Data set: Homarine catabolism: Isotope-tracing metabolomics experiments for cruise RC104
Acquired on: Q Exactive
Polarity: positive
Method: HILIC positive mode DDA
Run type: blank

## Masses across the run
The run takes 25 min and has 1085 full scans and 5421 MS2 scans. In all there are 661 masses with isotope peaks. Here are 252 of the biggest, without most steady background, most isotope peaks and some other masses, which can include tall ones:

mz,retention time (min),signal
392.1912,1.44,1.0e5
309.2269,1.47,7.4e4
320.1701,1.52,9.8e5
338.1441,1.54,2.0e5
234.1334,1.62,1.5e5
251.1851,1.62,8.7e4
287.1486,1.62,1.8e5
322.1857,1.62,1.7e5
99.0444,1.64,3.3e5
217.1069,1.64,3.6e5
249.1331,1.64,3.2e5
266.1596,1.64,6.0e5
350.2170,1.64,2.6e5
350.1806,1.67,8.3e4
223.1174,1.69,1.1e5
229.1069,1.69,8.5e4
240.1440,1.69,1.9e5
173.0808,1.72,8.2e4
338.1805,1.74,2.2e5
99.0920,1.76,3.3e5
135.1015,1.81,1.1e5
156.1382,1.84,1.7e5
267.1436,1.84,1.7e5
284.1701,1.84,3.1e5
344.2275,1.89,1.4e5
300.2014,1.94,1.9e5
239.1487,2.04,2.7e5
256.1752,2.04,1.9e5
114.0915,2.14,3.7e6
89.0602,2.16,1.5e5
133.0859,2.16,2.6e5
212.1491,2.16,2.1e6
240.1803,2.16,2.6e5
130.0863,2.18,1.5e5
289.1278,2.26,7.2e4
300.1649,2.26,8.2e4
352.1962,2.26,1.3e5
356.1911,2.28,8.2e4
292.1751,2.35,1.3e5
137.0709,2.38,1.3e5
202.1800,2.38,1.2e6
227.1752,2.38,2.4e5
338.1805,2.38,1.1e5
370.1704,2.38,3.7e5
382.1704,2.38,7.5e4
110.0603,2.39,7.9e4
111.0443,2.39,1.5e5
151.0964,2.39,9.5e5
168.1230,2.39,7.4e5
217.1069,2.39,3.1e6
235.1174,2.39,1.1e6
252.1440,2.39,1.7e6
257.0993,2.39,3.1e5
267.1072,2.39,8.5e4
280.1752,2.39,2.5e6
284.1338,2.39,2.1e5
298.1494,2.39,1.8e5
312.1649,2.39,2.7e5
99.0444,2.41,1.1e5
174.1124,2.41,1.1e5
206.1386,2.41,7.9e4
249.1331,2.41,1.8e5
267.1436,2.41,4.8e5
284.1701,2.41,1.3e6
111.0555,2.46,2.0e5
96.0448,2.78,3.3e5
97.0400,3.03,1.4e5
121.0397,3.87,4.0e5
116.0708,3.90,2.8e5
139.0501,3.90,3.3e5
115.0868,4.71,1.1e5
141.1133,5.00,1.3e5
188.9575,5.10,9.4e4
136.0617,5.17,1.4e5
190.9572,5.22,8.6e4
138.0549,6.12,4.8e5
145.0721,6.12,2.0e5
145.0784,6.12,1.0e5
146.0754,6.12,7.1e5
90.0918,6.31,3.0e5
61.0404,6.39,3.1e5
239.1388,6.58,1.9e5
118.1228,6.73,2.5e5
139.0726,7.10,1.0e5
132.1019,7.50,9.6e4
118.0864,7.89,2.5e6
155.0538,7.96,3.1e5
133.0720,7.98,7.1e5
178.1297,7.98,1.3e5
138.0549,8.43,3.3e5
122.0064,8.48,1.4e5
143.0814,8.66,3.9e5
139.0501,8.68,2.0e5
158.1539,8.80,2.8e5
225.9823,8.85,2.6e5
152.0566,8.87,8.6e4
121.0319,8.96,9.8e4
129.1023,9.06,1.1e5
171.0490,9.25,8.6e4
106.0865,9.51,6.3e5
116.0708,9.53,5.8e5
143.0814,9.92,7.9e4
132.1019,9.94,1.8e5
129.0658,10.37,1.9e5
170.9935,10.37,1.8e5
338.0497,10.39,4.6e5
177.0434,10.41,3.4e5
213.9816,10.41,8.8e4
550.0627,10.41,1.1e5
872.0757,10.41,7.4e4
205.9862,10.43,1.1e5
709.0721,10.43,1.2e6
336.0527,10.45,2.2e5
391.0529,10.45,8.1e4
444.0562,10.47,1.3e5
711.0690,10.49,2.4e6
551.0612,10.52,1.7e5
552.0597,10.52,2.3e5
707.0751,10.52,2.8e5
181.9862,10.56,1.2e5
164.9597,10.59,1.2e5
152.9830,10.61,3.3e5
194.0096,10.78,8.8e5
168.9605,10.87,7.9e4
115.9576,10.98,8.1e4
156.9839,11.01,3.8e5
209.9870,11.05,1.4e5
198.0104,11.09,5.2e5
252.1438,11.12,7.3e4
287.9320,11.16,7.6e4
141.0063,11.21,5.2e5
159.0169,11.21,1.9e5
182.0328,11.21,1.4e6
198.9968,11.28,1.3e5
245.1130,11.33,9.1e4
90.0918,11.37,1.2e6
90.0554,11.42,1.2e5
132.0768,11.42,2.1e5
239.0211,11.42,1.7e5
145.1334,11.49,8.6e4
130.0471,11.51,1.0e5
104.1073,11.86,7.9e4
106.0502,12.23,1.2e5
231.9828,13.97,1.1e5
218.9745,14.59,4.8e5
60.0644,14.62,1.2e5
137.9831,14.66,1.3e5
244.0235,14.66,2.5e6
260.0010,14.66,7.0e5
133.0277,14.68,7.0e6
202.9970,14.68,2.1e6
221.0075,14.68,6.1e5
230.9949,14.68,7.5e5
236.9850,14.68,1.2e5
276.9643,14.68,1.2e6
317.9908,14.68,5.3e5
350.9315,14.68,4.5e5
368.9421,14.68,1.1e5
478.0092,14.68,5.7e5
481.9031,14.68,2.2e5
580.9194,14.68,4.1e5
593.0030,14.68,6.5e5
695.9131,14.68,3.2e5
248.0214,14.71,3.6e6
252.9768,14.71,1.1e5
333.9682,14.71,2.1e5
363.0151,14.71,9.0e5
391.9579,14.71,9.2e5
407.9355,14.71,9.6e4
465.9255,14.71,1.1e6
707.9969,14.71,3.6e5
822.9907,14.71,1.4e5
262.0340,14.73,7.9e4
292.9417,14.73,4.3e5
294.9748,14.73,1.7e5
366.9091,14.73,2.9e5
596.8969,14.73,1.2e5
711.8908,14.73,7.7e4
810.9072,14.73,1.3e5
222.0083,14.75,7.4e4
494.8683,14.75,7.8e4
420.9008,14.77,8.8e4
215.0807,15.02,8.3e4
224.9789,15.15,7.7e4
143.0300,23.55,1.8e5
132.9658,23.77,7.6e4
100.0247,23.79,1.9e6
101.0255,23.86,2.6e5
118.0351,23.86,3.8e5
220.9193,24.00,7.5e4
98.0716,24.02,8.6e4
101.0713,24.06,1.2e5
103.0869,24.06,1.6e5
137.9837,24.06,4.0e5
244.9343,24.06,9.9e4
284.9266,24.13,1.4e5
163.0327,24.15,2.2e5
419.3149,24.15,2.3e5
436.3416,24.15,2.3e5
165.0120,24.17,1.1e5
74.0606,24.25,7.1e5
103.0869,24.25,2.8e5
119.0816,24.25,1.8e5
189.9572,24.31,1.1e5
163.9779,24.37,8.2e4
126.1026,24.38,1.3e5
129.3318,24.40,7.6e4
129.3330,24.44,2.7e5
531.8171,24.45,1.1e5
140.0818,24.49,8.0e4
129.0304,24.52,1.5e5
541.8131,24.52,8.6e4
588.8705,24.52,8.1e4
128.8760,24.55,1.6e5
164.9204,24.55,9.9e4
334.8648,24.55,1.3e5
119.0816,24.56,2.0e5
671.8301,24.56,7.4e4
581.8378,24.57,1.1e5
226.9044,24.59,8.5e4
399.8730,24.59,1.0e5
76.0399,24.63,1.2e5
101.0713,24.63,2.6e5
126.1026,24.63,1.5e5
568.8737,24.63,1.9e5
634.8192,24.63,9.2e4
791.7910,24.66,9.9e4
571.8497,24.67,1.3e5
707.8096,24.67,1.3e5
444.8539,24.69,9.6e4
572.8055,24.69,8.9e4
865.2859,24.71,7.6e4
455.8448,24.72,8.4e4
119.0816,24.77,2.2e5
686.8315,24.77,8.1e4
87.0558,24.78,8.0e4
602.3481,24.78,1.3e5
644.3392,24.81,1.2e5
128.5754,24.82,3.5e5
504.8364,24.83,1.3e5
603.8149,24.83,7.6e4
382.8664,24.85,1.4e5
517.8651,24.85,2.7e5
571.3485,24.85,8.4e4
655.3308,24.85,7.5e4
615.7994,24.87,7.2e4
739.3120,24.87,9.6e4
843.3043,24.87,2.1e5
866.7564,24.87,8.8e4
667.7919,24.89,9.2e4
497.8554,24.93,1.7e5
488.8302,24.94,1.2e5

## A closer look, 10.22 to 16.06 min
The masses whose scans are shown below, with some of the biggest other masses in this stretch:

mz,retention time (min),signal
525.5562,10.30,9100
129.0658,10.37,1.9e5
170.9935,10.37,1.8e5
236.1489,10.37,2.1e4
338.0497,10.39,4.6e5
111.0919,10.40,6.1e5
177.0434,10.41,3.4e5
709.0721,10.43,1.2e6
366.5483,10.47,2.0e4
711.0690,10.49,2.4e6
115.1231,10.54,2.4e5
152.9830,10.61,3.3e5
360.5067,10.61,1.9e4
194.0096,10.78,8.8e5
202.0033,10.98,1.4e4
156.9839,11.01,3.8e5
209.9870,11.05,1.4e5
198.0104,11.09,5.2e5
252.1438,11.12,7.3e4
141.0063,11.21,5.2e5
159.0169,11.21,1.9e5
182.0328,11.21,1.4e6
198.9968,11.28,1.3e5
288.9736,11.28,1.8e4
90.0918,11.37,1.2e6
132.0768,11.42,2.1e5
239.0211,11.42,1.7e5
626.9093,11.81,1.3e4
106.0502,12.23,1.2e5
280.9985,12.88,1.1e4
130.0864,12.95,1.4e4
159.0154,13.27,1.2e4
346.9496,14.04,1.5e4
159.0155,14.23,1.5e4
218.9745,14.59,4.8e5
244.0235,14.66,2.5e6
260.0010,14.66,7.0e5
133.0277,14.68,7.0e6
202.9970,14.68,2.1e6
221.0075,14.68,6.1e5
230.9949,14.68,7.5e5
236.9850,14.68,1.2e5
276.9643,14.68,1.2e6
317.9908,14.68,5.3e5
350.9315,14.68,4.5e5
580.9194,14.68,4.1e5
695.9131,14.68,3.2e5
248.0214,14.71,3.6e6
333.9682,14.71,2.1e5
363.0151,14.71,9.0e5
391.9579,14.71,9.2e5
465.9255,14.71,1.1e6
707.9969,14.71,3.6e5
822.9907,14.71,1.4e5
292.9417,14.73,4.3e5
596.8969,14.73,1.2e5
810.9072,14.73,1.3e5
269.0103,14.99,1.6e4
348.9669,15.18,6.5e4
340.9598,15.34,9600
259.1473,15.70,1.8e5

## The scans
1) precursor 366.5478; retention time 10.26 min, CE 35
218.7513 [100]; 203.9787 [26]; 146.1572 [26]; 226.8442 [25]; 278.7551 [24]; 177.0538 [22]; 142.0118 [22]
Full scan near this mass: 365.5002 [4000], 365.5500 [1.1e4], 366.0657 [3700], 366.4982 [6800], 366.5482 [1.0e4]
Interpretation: Likely inorganic or metal-containing ion. (p = 0.65) The spectrum may be mixed.

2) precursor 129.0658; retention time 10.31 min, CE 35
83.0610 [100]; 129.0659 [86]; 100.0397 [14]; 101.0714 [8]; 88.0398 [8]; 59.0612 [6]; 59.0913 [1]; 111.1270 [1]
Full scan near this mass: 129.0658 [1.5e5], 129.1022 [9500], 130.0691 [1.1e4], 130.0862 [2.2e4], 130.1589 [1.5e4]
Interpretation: Likely formula C5H8N2O2 ([M+H]+, ion C5H9N2O2+). (p = 0.85). Likely class: Carboxylic acids and derivatives.
Possible structures for C5H8N2O2 [M+H]+ (probability):
  1,2,5,6-tetrahydropyrimidine-6-carboxylic acid, O=C(O)C1CC=NCN1 (0.10)
  1,2,3,6-tetrahydropyrazine-2-carboxylic acid, O=C(O)C1CN=CCN1 (0.08)
  not listed (0.82)
Assigned peaks:
  59.0612 C2H7N2+ (C3H2O2 lost)
  83.0610 C4H7N2+ (CH2O2 lost)
  88.0398 C3H6NO2+ (C2H3N lost)
  100.0397 C4H6NO2+ (CH3N lost)
  101.0714 C4H9N2O+ (CO lost)
  129.0659 C5H9N2O2+ (precursor)

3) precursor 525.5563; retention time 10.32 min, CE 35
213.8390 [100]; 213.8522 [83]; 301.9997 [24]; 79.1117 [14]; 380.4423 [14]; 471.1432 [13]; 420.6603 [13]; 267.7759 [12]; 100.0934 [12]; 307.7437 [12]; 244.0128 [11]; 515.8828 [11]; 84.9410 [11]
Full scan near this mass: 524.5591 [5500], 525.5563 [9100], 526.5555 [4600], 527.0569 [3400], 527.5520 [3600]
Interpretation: Likely inorganic or metal-containing ion. (p = 0.65)

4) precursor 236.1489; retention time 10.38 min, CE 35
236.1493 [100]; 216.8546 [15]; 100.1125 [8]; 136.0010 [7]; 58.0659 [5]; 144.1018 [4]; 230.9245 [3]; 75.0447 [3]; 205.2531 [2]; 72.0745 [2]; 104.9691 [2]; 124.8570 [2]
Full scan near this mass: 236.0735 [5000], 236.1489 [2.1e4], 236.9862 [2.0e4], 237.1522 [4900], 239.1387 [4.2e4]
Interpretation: Ion formula C10H22NO5+; adduct and structure open. A better scan would help confirm this.

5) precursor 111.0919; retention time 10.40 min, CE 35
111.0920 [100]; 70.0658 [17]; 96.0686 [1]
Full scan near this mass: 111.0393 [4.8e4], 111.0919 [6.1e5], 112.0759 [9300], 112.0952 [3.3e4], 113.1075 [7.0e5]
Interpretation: Ion formula C6H11N2+; adduct and structure open. (p = 0.99).
Assigned peaks:
  70.0658 C4H8N+ (C2H3N lost)
  111.0920 C6H11N2+ (precursor)

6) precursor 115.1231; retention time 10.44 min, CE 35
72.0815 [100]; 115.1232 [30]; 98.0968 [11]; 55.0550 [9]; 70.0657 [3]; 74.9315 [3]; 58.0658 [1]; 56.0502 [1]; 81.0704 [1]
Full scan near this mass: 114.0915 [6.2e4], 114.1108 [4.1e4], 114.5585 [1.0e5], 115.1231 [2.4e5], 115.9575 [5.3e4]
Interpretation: Likely formula C6H14N2 ([M+H]+, ion C6H15N2+). (p = 0.74).
Possible structures for C6H14N2 [M+H]+ (probability):
  2,4,5-trimethylimidazolidine, CC1NC(C)C(C)N1 (0.05)
  2-methyl-1,3-diazepane, CC1NCCCCN1 (0.04)
  N'-ethenylbutane-1,4-diamine, C=CNCCCCN (0.04)
  2-(aziridin-1-yl)-2-methylpropan-1-amine, CC(C)(CN)N1CC1 (0.03)
  not listed (0.84)
Assigned peaks:
  55.0550 C4H7+ (C2H8N2 lost)
  72.0815 C4H10N+ (C2H5N lost)
  98.0968 C6H12N+ (NH3 lost)
  115.1232 C6H15N2+ (precursor)

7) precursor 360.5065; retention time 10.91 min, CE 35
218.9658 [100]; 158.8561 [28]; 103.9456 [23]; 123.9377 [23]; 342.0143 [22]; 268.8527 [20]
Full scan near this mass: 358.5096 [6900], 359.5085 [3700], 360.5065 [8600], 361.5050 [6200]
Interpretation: Likely inorganic or metal-containing ion. (p = 0.65)

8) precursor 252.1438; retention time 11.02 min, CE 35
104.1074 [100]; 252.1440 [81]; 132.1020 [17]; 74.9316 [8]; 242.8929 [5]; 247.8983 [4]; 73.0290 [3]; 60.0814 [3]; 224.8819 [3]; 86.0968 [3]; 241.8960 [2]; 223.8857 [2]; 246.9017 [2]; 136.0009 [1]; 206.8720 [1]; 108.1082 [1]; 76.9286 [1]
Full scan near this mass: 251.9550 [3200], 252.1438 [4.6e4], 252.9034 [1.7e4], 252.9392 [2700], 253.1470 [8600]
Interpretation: Likely formula C10H22NO6 ([M]+, ion C10H22NO6+). (p = 0.78).
Possible structures for C10H22NO6 [M]+ (probability):
  C[N+](C)(C)CCOC(=O)C(O)C(O)C(O)CO (in silico) (0.20)
  not listed (0.80)
Assigned peaks:
  104.1074 C5H14NO+
  132.1020 C6H14NO2+
  252.1440 C10H22NO6+ (precursor)

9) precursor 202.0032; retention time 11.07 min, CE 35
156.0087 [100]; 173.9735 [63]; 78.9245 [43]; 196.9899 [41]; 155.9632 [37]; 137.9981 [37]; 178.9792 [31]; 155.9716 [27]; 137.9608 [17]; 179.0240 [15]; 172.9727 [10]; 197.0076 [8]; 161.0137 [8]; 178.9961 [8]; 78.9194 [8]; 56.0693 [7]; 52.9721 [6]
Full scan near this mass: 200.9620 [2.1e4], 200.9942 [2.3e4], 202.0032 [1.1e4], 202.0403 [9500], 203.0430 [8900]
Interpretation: Likely inorganic or metal-containing ion. (p = 0.80) The spectrum may be mixed.

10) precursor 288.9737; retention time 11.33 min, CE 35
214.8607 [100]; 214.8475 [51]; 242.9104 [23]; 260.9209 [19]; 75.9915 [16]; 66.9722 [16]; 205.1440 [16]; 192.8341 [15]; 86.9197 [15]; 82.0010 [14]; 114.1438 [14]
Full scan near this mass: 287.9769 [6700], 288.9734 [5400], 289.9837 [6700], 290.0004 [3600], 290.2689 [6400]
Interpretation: Likely inorganic or metal-containing ion. (p = 0.65)

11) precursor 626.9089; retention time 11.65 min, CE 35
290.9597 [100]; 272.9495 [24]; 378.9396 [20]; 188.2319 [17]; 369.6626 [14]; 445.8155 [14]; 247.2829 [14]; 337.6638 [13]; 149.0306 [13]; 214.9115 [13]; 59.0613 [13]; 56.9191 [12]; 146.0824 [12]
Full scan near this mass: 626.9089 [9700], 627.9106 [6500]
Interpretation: Likely inorganic or metal-containing ion. (p = 0.65)

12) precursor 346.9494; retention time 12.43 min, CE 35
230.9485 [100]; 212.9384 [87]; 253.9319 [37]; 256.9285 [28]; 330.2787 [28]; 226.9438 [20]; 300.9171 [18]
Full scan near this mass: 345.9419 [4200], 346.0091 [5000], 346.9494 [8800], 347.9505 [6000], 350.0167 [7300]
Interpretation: Likely inorganic or metal-containing ion. (p = 0.80)

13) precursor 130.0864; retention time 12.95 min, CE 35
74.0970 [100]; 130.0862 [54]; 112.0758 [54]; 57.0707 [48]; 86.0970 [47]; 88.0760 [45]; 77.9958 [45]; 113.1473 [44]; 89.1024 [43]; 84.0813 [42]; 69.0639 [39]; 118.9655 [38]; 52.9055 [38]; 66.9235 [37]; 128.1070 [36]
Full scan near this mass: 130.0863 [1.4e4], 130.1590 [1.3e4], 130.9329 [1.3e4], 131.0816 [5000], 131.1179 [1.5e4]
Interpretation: Ion formula C6H12NO2+; adduct and structure open. (p = 0.95).
Assigned peaks:
  57.0707 C4H9+ (C2H3NO2 lost)
  74.0970 C4H12N+ (C2O2 lost)
  84.0813 C5H10N+ (CH2O2 lost)
  86.0970 C5H12N+ (CO2 lost)
  88.0760 C4H10NO+ (C2H2O lost)
  112.0758 C6H10NO+ (H2O lost)
  130.0862 C6H12NO2+ (precursor)

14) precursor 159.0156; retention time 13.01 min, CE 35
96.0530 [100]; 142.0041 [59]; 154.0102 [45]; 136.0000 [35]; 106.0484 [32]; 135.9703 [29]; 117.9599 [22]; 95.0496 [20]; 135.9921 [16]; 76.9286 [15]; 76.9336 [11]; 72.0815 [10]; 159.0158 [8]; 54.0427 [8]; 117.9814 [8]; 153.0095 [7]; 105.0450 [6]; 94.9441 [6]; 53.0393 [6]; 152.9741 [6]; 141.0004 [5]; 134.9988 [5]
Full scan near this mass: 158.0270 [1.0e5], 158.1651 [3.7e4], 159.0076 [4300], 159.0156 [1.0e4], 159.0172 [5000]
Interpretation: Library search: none. No confident formula. The spectrum may be mixed.

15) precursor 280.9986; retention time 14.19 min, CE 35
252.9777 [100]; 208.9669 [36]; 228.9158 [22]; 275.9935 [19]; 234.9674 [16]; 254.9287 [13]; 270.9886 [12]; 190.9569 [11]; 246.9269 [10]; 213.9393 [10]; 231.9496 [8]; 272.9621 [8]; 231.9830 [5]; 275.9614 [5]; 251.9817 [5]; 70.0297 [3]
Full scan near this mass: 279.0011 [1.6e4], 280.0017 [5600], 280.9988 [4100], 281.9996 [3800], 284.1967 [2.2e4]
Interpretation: Likely inorganic or metal-containing ion. (p = 0.80)

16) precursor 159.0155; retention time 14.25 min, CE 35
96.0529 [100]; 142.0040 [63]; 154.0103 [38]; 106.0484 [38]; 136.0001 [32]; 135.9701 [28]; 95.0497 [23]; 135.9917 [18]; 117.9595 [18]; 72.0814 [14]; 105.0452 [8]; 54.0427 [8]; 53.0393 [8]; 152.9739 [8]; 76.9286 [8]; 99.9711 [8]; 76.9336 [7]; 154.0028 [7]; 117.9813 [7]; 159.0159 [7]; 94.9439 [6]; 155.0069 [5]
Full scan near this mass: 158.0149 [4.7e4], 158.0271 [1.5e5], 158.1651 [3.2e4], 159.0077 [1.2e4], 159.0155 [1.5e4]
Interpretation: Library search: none. No confident formula. The spectrum may be mixed.

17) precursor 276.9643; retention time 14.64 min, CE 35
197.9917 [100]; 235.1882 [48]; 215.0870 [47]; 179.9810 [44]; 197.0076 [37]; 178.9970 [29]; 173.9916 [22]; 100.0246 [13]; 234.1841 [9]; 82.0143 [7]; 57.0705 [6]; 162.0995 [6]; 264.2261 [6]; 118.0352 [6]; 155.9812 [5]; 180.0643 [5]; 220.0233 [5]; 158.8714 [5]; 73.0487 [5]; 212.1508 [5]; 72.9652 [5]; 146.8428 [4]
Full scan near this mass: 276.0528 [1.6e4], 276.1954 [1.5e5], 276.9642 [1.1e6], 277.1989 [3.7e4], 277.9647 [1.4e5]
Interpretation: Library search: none. No confident formula. Losses from the precursor: SO3 to 197.0076.

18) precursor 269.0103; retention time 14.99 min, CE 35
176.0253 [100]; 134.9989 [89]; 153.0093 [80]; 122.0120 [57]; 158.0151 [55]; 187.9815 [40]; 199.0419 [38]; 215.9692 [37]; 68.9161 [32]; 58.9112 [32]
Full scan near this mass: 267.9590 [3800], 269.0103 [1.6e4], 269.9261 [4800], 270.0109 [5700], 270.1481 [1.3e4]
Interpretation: Likely metal adduct ion. (p = 0.51)

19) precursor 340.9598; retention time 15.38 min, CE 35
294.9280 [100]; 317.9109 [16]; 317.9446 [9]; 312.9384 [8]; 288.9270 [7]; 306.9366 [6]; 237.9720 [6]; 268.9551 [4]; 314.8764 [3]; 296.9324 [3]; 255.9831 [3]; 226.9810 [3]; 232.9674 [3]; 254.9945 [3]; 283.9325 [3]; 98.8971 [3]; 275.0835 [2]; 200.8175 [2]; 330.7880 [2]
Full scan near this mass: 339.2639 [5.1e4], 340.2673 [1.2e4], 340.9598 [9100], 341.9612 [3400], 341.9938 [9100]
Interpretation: Likely inorganic or metal-containing ion. (p = 0.65)

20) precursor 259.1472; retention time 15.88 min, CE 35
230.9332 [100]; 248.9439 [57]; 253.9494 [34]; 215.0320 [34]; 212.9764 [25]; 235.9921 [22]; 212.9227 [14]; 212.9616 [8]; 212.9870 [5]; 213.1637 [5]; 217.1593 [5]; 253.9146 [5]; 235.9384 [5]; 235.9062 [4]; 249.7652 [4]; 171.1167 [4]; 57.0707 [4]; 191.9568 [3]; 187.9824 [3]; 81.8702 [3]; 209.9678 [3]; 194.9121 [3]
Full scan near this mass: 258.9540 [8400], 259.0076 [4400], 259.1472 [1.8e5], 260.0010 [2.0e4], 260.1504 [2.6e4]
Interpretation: Likely inorganic or metal-containing ion. (p = 0.80)

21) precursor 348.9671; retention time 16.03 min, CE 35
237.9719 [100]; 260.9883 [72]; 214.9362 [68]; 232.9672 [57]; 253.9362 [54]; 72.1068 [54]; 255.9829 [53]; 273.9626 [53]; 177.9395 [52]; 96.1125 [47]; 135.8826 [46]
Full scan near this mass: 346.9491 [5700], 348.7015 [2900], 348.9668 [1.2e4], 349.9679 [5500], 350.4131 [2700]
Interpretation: Likely inorganic or metal-containing ion. (p = 0.65)

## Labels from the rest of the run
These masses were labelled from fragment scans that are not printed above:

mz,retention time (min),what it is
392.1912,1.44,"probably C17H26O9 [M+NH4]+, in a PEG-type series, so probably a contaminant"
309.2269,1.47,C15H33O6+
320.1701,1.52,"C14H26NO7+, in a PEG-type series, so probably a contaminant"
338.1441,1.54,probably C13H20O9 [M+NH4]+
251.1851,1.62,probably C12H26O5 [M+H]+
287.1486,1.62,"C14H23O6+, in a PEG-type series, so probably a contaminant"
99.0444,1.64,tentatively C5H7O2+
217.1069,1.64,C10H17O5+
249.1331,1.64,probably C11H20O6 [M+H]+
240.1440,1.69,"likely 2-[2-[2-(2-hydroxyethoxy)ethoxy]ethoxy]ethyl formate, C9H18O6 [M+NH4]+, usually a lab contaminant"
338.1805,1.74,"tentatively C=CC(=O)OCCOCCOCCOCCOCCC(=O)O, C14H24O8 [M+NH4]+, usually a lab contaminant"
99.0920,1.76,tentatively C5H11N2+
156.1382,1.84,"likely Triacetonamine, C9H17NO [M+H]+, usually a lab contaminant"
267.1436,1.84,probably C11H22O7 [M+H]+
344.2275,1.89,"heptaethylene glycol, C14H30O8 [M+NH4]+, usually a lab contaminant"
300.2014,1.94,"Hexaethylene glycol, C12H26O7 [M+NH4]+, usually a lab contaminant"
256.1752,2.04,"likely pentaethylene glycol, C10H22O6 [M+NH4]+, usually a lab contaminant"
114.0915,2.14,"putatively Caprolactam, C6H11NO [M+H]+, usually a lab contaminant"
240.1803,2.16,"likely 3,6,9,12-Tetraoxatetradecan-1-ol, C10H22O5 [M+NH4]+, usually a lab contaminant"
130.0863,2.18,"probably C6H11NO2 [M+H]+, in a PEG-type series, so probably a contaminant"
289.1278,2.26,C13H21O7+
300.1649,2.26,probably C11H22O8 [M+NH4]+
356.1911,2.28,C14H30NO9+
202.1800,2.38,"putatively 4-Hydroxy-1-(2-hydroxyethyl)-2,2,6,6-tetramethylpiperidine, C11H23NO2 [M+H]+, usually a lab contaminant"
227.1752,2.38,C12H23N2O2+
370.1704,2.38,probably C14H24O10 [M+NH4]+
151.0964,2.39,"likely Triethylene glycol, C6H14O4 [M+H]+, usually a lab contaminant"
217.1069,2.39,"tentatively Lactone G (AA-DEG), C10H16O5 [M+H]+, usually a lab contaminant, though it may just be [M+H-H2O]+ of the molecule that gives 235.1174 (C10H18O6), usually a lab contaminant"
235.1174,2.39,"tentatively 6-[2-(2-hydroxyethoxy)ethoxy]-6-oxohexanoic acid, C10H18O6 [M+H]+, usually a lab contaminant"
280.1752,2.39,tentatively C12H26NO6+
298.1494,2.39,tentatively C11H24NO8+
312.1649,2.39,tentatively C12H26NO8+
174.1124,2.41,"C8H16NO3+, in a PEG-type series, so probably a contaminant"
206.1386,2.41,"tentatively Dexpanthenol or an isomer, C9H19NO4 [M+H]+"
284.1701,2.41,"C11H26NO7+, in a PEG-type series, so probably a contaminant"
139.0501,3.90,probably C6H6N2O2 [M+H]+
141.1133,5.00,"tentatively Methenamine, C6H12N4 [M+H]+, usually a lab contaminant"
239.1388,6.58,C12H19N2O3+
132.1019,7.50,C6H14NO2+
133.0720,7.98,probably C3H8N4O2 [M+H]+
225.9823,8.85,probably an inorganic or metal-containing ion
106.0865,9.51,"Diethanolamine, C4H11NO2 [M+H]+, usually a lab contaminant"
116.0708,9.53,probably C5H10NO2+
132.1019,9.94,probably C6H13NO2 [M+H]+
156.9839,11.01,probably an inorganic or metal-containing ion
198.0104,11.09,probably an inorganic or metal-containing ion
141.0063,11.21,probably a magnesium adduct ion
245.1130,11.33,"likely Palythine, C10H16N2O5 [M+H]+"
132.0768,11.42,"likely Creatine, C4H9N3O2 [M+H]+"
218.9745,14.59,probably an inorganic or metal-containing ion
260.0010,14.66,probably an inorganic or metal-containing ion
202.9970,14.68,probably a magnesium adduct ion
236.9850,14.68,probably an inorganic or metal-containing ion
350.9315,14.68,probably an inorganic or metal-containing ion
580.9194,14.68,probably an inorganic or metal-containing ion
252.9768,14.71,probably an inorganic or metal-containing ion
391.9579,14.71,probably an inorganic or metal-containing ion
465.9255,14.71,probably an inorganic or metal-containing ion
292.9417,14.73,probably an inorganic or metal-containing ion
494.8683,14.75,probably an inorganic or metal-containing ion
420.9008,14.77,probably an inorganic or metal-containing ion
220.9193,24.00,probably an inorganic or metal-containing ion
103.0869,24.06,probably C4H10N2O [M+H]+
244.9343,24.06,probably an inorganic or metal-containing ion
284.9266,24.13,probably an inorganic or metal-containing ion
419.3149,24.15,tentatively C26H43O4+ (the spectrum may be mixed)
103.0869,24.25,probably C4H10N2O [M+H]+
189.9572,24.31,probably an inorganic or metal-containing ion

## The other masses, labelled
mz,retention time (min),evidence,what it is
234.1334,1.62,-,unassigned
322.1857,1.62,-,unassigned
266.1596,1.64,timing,probably [M+NH4]+ of the molecule that gives 249.1331 (C11H20O6)
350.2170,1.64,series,"probably a PEG-type polymer or detergent, in a series with steps of C2H4O"
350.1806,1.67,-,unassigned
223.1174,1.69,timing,"probably [M+H]+ of the molecule that gives 240.1440 (C9H18O6), usually a lab contaminant"
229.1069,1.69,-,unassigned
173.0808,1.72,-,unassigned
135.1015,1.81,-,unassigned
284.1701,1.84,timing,probably [M+NH4]+ of the molecule that gives 267.1436 (C11H22O7)
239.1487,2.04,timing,"probably [M+H]+ of the molecule that gives 256.1752 (likely pentaethylene glycol), usually a lab contaminant"
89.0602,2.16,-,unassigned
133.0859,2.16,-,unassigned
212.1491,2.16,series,"probably a PEG-type polymer or detergent, in a series with steps of C2H4O"
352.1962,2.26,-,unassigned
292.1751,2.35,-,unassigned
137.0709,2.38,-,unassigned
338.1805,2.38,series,"probably a PEG-type polymer or detergent, in a series with steps of C2H4O"
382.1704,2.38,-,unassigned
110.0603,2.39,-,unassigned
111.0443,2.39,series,"probably a PEG-type polymer or detergent, in a series with steps of C2H4O"
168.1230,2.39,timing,"probably [M+NH4]+ of the molecule that gives 151.0964 (likely Triethylene glycol), usually a lab contaminant"
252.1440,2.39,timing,"probably [M+NH4]+ of the molecule that gives 235.1174 (C10H18O6), usually a lab contaminant"
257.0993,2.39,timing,"probably [M+Na]+ of the molecule that gives 235.1174 (C10H18O6), usually a lab contaminant"
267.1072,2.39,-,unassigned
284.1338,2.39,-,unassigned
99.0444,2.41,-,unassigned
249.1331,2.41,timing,"probably [M+H-H2O]+ of the molecule that gives 284.1701 (C11H22O7), in a PEG-type series, so probably a contaminant"
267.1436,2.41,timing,"probably [M+H]+ of the molecule that gives 284.1701 (C11H22O7), in a PEG-type series, so probably a contaminant"
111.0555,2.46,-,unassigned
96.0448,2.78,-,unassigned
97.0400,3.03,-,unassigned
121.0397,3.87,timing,probably [M+H-H2O]+ of the molecule that gives 139.0501 (C6H6N2O2)
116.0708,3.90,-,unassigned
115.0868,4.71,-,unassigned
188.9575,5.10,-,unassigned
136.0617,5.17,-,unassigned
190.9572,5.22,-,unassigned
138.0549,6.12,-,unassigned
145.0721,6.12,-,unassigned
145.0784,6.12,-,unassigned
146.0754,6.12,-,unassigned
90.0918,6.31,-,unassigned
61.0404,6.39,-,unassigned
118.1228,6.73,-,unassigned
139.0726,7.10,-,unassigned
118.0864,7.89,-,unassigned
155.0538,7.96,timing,probably [M+Na]+ of the molecule that gives 133.0720 (C3H8N4O2)
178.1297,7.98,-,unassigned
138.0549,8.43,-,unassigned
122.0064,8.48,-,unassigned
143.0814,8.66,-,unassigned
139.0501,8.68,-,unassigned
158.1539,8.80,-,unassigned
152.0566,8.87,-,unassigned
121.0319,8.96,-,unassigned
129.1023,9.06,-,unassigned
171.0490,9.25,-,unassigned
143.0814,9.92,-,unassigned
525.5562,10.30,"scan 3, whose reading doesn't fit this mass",unassigned
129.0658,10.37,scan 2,probably C5H8N2O2 [M+H]+
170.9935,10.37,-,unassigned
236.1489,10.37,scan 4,probably C10H22NO5+
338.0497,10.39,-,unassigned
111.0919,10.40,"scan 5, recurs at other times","C6H11N2+ (perhaps background, or a peak's tail)"
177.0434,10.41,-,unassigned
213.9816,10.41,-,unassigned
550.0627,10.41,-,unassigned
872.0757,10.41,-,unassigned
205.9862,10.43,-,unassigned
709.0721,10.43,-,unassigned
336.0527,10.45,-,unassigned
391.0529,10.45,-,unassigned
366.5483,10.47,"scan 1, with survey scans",probably an isotope peak of 364.5512
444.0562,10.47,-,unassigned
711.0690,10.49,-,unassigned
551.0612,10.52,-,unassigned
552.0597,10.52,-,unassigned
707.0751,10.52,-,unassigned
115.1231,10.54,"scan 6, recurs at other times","probably C6H14N2 [M+H]+ (perhaps background, or a peak's tail)"
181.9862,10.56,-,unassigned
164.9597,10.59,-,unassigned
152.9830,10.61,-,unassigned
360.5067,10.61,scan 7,probably an inorganic or metal-containing ion
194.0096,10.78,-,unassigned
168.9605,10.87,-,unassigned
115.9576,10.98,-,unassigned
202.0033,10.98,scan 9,probably an inorganic or metal-containing ion
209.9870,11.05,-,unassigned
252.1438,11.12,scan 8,probably C10H22NO6 [M]+
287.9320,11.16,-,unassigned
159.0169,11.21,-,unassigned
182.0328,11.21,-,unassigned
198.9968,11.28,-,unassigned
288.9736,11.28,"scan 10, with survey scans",probably an isotope peak of 286.9763
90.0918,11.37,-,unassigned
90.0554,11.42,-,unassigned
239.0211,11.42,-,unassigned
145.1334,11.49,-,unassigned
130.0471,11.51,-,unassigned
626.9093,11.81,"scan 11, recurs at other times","probably an inorganic or metal-containing ion (perhaps background, or a peak's tail)"
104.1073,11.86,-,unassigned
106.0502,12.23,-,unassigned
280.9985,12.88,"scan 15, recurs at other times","probably an inorganic or metal-containing ion (perhaps background, or a peak's tail)"
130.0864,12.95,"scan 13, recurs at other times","C6H12NO2+ (perhaps background, or a peak's tail)"
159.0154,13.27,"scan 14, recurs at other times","unassigned (perhaps background, or a peak's tail)"
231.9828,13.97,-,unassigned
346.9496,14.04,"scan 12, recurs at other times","probably an inorganic or metal-containing ion (perhaps background, or a peak's tail)"
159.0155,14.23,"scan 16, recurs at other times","unassigned (perhaps background, or a peak's tail)"
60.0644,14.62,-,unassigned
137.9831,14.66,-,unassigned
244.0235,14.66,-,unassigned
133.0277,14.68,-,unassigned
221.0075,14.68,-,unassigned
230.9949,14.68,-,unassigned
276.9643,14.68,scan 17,unassigned
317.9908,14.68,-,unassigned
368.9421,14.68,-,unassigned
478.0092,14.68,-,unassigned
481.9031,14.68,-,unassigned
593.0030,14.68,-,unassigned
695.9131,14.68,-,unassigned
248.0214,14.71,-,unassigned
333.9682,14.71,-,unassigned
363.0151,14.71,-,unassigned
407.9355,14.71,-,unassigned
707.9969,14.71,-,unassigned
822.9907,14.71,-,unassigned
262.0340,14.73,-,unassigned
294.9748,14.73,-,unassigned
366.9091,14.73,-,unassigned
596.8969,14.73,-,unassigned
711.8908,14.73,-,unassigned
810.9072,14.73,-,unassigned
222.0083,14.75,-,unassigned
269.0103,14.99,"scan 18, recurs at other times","probably a metal adduct ion (perhaps background, or a peak's tail)"
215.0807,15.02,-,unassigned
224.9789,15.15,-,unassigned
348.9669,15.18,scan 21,probably an inorganic or metal-containing ion
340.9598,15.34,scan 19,probably an inorganic or metal-containing ion
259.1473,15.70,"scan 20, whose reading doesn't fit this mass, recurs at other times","unassigned (perhaps background, or a peak's tail)"
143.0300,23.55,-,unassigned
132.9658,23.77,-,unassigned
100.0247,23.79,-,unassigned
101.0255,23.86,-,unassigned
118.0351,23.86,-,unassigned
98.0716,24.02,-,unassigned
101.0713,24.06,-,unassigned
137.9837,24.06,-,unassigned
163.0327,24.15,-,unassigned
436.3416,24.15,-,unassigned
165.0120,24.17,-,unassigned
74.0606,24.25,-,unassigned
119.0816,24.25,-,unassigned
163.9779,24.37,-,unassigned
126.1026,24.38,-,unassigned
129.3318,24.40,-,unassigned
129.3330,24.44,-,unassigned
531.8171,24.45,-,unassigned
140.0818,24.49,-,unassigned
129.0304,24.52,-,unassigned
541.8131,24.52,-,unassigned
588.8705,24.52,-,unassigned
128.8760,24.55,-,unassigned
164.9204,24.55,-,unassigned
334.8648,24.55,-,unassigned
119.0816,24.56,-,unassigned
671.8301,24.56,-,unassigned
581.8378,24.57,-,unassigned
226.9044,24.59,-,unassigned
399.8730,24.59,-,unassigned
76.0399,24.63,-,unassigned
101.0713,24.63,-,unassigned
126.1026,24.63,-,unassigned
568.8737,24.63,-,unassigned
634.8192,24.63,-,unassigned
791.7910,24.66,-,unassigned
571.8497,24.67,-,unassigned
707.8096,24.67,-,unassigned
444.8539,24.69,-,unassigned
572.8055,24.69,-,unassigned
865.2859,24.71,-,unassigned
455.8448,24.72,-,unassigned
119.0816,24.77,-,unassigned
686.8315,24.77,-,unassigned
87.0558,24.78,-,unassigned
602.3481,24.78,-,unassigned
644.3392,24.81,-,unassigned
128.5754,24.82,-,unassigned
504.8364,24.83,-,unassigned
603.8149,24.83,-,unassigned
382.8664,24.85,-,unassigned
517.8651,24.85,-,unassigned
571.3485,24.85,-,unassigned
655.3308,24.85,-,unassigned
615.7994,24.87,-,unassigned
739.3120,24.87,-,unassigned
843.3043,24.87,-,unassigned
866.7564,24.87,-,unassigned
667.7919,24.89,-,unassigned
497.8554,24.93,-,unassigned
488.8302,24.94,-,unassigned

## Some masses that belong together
- At 1.64 min, 2 masses probably come from one molecule, C11H20O6: 249.1331 [M+H]+ and 266.1596 [M+NH4]+.
- At 1.69 min, 2 masses probably come from one molecule, likely 2-[2-[2-(2-hydroxyethoxy)ethoxy]ethoxy]ethyl formate (C9H18O6), usually a lab contaminant: 240.1440 [M+NH4]+ and 223.1174 [M+H]+.
- At 1.84 min, 2 masses probably come from one molecule, C11H22O7: 267.1436 [M+H]+ and 284.1701 [M+NH4]+.
- At 2.04 min, 2 masses probably come from one molecule, likely pentaethylene glycol (C10H22O6), usually a lab contaminant: 256.1752 [M+NH4]+ and 239.1487 [M+H]+.
- At 2.39 min, 2 masses probably come from one molecule, likely Triethylene glycol (C6H14O4), usually a lab contaminant: 151.0964 [M+H]+ and 168.1230 [M+NH4]+.
- At 2.39 min, 3 masses probably come from one molecule, tentatively 6-[2-(2-hydroxyethoxy)ethoxy]-6-oxohexanoic acid (C10H18O6), usually a lab contaminant: 235.1174 [M+H]+, 257.0993 [M+Na]+ and 252.1440 [M+NH4]+.
- At 2.41 min, 3 masses probably come from one molecule, C11H22O7, in a PEG-type series, so probably a contaminant: 284.1701 [M+NH4]+, 267.1436 [M+H]+ and 249.1331 [M+H-H2O]+.
- At 3.90 min, 2 masses probably come from one molecule, C6H6N2O2: 139.0501 [M+H]+ and 121.0397 [M+H-H2O]+.
- At 7.98 min, 2 masses probably come from one molecule, C3H8N4O2: 133.0720 [M+H]+ and 155.0538 [M+Na]+.